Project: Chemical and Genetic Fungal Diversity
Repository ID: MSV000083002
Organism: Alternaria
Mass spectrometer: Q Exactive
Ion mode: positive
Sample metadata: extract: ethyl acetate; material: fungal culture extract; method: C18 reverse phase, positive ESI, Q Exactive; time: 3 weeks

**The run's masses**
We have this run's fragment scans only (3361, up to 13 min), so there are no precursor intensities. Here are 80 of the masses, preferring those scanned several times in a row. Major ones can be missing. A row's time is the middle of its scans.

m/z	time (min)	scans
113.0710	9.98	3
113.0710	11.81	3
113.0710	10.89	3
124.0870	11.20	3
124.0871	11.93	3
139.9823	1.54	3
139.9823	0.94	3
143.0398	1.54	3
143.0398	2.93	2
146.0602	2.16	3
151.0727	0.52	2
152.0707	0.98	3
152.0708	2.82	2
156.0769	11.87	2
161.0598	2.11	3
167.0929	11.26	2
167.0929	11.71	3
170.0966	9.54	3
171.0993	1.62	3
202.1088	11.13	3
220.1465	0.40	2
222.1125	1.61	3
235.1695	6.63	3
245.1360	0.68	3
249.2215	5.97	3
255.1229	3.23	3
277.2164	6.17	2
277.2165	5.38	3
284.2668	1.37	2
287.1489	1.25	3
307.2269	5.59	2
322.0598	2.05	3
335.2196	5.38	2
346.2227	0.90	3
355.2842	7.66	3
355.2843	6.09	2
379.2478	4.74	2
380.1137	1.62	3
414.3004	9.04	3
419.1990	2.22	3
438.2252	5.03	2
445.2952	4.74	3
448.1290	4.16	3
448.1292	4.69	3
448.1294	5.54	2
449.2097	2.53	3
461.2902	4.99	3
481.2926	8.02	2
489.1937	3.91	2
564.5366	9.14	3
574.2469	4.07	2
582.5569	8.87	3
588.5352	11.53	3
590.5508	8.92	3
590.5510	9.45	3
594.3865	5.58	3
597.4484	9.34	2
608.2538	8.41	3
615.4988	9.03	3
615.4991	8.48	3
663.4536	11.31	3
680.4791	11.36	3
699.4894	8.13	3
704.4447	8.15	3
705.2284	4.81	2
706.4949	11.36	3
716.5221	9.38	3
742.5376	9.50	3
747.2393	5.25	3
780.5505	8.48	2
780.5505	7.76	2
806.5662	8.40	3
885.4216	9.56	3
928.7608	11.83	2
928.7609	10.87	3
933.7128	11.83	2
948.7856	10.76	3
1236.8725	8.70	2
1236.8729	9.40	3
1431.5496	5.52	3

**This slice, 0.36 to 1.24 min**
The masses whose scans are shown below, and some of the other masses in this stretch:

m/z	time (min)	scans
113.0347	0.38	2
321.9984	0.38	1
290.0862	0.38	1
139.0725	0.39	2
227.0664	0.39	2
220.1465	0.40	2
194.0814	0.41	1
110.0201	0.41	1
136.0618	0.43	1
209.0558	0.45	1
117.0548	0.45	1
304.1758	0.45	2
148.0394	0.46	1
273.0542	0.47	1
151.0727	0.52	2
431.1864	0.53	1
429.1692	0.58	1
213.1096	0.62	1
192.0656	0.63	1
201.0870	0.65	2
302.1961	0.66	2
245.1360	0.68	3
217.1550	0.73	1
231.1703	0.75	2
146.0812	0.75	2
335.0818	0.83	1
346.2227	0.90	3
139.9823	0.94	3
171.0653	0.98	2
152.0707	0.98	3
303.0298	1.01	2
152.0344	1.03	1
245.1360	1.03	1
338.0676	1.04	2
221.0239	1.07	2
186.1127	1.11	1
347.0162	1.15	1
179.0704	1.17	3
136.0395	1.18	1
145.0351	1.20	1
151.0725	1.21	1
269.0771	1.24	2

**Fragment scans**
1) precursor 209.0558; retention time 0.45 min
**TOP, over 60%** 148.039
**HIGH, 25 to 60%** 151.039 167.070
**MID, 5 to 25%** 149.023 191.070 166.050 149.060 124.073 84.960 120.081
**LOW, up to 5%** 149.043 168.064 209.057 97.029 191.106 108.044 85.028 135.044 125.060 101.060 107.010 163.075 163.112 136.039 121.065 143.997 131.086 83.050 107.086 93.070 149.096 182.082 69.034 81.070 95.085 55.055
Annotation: Assigned ions: 166.050 C8H8NO3+, 151.039 C8H7O3+, 149.023 C8H5O3+, 148.039 C8H6NO2+. Likely formula C9H8N2O4 ([M+H]+, ion C9H9N2O4+).

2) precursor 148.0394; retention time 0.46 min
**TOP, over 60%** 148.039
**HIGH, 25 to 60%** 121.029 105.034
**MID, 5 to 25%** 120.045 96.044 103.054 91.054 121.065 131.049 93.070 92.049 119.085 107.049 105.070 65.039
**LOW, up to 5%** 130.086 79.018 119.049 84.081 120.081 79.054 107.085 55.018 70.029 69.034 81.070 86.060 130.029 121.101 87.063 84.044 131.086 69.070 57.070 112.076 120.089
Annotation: Peaks explained: 121.029 C7H5O2+, 120.045 C7H6NO+, 105.034 C7H5O+, 92.049 C6H6N+, 79.018 C5H3O+, 65.039 C5H5+. The ion is C8H6NO2+.

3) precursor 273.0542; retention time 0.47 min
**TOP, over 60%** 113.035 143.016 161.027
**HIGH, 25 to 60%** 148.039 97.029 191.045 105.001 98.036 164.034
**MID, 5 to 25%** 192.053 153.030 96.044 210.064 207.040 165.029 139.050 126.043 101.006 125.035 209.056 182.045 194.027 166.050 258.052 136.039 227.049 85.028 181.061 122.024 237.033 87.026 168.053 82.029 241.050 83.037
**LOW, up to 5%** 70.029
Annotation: Fragments: 143.016 C6H7O2S+, 113.035 C4H5N2O2+. Tentative composition C10H13N2O5S+.

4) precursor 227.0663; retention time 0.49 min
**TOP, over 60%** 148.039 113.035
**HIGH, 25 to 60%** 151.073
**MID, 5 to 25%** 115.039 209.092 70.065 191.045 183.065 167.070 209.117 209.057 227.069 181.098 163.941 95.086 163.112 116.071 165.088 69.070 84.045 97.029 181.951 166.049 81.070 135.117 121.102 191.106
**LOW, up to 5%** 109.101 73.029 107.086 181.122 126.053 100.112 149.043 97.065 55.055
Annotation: Assigned product ions: 148.039 C8H6NO2+, 113.035 C4H5N2O2+. Likely formula C9H10N2O5 ([M+H]+, ion C9H11N2O5+).
Possible structures for C9H10N2O5 [M+H]+ (probability):
- O=c1ccn(C2=CC(O)C(CO)O2)c(=O)[nH]1: 0.16
- O=c1ccn(C2OC(CO)=CC2O)c(=O)[nH]1: 0.12
- O=c1ccn2c(n1)OCC1OC2C(O)C1O: 0.04
- O=c1ccn2c(n1)OC1C(CO)OC2C1O: 0.03
- none of these: 0.65

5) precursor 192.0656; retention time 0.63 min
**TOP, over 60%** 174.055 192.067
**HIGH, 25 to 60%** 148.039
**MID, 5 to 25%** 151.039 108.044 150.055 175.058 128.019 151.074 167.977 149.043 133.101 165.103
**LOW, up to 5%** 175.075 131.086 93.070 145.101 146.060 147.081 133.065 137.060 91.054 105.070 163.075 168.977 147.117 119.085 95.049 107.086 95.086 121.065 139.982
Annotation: Likely formula C10H9NO3 ([M+H]+, ion C10H10NO3+).

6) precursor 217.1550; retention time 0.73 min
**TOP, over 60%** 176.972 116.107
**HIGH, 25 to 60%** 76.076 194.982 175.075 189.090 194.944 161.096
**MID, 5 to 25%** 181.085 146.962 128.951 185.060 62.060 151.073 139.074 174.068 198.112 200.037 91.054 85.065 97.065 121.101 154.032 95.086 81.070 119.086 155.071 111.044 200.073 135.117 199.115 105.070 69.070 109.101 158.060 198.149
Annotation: By mass alone: 116.107 C6H14NO+, 97.065 C6H9O+, 85.065 C5H9O+, 76.076 C3H10NO+, 62.060 C2H8NO+.

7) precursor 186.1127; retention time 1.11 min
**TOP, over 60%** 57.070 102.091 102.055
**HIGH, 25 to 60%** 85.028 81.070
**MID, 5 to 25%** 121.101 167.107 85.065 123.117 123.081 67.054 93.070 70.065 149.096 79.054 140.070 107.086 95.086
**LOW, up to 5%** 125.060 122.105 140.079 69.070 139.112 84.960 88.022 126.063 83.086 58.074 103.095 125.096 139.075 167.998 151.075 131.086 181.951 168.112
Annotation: Likely formula C9H15NO3 ([M+H]+, ion C9H16NO3+).
Possible structures for C9H15NO3 [M+H]+ (probability):
- CC(=O)CC(=O)NC(=O)CC(C)C (in silico): 0.07
- 2-methyl-N-(3-oxobutanoyl)butanamide, CCC(C)C(=O)NC(=O)CC(C)=O: 0.06
- N-(3-oxobutanoyl)pentanamide, CCCCC(=O)NC(=O)CC(C)=O: 0.04
- none of these: 0.83

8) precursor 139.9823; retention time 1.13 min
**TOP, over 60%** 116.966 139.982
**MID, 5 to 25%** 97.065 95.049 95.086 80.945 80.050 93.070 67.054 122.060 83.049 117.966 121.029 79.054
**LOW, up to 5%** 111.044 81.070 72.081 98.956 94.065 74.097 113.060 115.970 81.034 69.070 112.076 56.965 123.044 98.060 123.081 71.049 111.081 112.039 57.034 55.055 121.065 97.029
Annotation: Not annotated.

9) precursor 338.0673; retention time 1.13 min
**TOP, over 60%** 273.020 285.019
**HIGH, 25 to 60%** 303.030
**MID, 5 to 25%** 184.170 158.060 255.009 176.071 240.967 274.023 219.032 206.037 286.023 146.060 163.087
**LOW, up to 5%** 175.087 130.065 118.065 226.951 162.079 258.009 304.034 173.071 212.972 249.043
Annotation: Fragments: 303.030 C12H13Cl2N2O3+, 285.019 C12H11Cl2N2O2+, 273.020 C11H11Cl2N2O2+, 255.009 C11H9Cl2N2O+, 176.071 C10H10NO2+, 158.060 C10H8NO+. Likely formula C12H14Cl2N2O4 ([M+NH4]+, ion C12H18Cl2N3O4+). Likely class: Benzene and substituted derivatives.
Possible structures for C12H14Cl2N2O4 [M+NH4]+ (probability):
- NC(=O)c1ccc(C(O)C(CO)NC(=O)C(Cl)Cl)cc1: 0.18
- O=CNc1ccc(C(O)C(CO)NC(=O)C(Cl)Cl)cc1 (in silico): 0.12
- none of these: 0.70

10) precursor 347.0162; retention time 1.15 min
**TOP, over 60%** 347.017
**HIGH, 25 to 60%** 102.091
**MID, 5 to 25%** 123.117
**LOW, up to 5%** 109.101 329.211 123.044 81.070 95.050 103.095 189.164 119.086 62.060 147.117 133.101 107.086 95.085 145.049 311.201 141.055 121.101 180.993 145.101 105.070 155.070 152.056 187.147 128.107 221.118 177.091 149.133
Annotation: By mass alone: 123.117 C9H15+, 123.044 C7H7O2+, 109.101 C8H13+, 102.091 C5H12NO+, 81.070 C6H9+.

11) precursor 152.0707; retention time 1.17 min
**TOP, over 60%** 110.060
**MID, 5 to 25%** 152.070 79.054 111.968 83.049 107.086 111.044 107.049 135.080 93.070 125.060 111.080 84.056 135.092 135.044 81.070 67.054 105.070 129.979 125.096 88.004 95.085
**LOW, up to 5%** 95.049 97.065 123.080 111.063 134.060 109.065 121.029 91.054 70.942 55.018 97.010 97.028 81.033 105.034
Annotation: Fragment formulas: 111.044 C6H7O2+, 110.060 C6H8NO+, 107.049 C7H7O+, 93.070 C7H9+, 83.049 C5H7O+, 79.054 C6H7+. Likely formula C8H9NO2 ([M+H]+, ion C8H10NO2+).
Possible structures for C8H9NO2 [M+H]+ (probability):
- Acetaminophen, CC(=O)Nc1ccc(O)cc1: 0.34
- 2-Acetamidophenol, CC(=O)Nc1ccccc1O: 0.14
- 3-Acetamidophenol, CC(=O)Nc1cccc(O)c1: 0.08
- none of these: 0.44

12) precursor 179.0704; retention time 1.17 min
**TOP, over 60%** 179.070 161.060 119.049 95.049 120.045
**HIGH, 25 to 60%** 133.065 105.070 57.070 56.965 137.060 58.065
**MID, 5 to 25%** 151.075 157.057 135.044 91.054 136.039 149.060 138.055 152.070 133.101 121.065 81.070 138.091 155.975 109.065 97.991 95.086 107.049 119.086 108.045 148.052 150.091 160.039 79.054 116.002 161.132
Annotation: Fragments: 161.060 C10H9O2+, 137.060 C8H9O2+, 133.065 C9H9O+, 119.049 C8H7O+, 105.070 C8H9+, 95.049 C6H7O+. Likely formula C10H10O3 ([M+H]+, ion C10H11O3+).

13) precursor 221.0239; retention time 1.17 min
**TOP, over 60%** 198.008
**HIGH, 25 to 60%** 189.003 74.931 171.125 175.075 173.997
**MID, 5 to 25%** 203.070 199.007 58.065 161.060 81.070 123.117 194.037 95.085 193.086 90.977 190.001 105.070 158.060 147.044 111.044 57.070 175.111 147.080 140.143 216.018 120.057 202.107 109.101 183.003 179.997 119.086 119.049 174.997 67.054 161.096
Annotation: Probably not a sample metabolite as such: calcium adduct ion, CaC5H12N3O2Cl+.

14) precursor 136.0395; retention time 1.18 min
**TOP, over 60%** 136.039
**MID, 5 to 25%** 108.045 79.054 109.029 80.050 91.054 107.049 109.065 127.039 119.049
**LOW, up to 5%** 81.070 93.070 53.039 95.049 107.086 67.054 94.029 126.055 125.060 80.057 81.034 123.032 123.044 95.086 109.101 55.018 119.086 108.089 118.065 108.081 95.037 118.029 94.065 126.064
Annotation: Fragment formulas: 109.029 C6H5O2+, 108.045 C6H6NO+, 80.050 C5H6N+, 53.039 C4H5+. The ion is C7H6NO2+.

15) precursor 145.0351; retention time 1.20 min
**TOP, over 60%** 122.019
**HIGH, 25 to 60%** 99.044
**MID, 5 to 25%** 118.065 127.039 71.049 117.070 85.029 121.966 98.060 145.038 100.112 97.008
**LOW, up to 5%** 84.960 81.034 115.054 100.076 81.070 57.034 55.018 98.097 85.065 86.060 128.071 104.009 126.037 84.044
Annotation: By mass alone: 99.044 C5H7O2+, 85.029 C4H5O2+.

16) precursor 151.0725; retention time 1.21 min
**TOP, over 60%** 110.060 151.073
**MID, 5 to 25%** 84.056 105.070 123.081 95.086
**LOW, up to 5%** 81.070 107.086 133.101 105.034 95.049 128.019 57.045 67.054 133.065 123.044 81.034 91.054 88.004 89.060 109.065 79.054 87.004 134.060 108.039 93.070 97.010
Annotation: By mass alone: 110.060 C6H8NO+, 95.086 C7H11+, 84.056 C3H6N3+.

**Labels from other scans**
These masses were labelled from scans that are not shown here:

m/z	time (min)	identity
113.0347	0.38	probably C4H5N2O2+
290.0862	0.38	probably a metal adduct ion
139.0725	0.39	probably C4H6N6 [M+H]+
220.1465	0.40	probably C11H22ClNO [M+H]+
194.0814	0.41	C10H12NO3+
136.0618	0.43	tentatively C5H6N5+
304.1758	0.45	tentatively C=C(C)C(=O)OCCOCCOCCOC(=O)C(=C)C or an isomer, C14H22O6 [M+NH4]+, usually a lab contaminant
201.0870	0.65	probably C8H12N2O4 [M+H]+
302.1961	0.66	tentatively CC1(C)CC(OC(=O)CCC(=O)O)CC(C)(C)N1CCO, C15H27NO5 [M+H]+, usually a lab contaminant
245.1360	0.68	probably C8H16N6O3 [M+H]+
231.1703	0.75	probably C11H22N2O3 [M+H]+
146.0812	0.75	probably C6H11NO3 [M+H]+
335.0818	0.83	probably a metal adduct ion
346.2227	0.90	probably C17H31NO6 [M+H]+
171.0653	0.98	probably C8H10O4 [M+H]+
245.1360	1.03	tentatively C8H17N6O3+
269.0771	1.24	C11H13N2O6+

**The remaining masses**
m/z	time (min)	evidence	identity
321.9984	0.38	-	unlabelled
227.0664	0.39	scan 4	probably C9H10N2O5 [M+H]+
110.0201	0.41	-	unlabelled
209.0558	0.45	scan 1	probably C9H8N2O4 [M+H]+
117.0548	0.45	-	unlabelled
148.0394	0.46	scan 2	probably C8H6NO2+
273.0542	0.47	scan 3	tentatively C10H13N2O5S+
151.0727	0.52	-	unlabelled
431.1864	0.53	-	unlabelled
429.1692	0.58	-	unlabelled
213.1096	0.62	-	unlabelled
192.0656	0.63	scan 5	probably C10H9NO3 [M+H]+
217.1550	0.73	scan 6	unlabelled
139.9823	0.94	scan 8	unlabelled
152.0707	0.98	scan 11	probably C8H9NO2 [M+H]+
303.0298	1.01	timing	probably [M+H-H2O]+ of the molecule that gives 338.0676 (C12H14Cl2N2O4)
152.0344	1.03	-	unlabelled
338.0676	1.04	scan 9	probably C12H14Cl2N2O4 [M+NH4]+
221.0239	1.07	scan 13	probably a calcium adduct ion
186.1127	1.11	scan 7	probably C9H15NO3 [M+H]+
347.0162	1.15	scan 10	unlabelled
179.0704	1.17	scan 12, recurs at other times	probably C10H10O3 [M+H]+ (perhaps background, or a peak's tail)
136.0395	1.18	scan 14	probably C7H6NO2+
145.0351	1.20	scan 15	unlabelled
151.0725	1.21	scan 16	unlabelled

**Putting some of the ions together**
- At 1.04 min, 2 masses probably come from one molecule, C12H14Cl2N2O4: 338.0676 [M+NH4]+ and 303.0298 [M+H-H2O]+.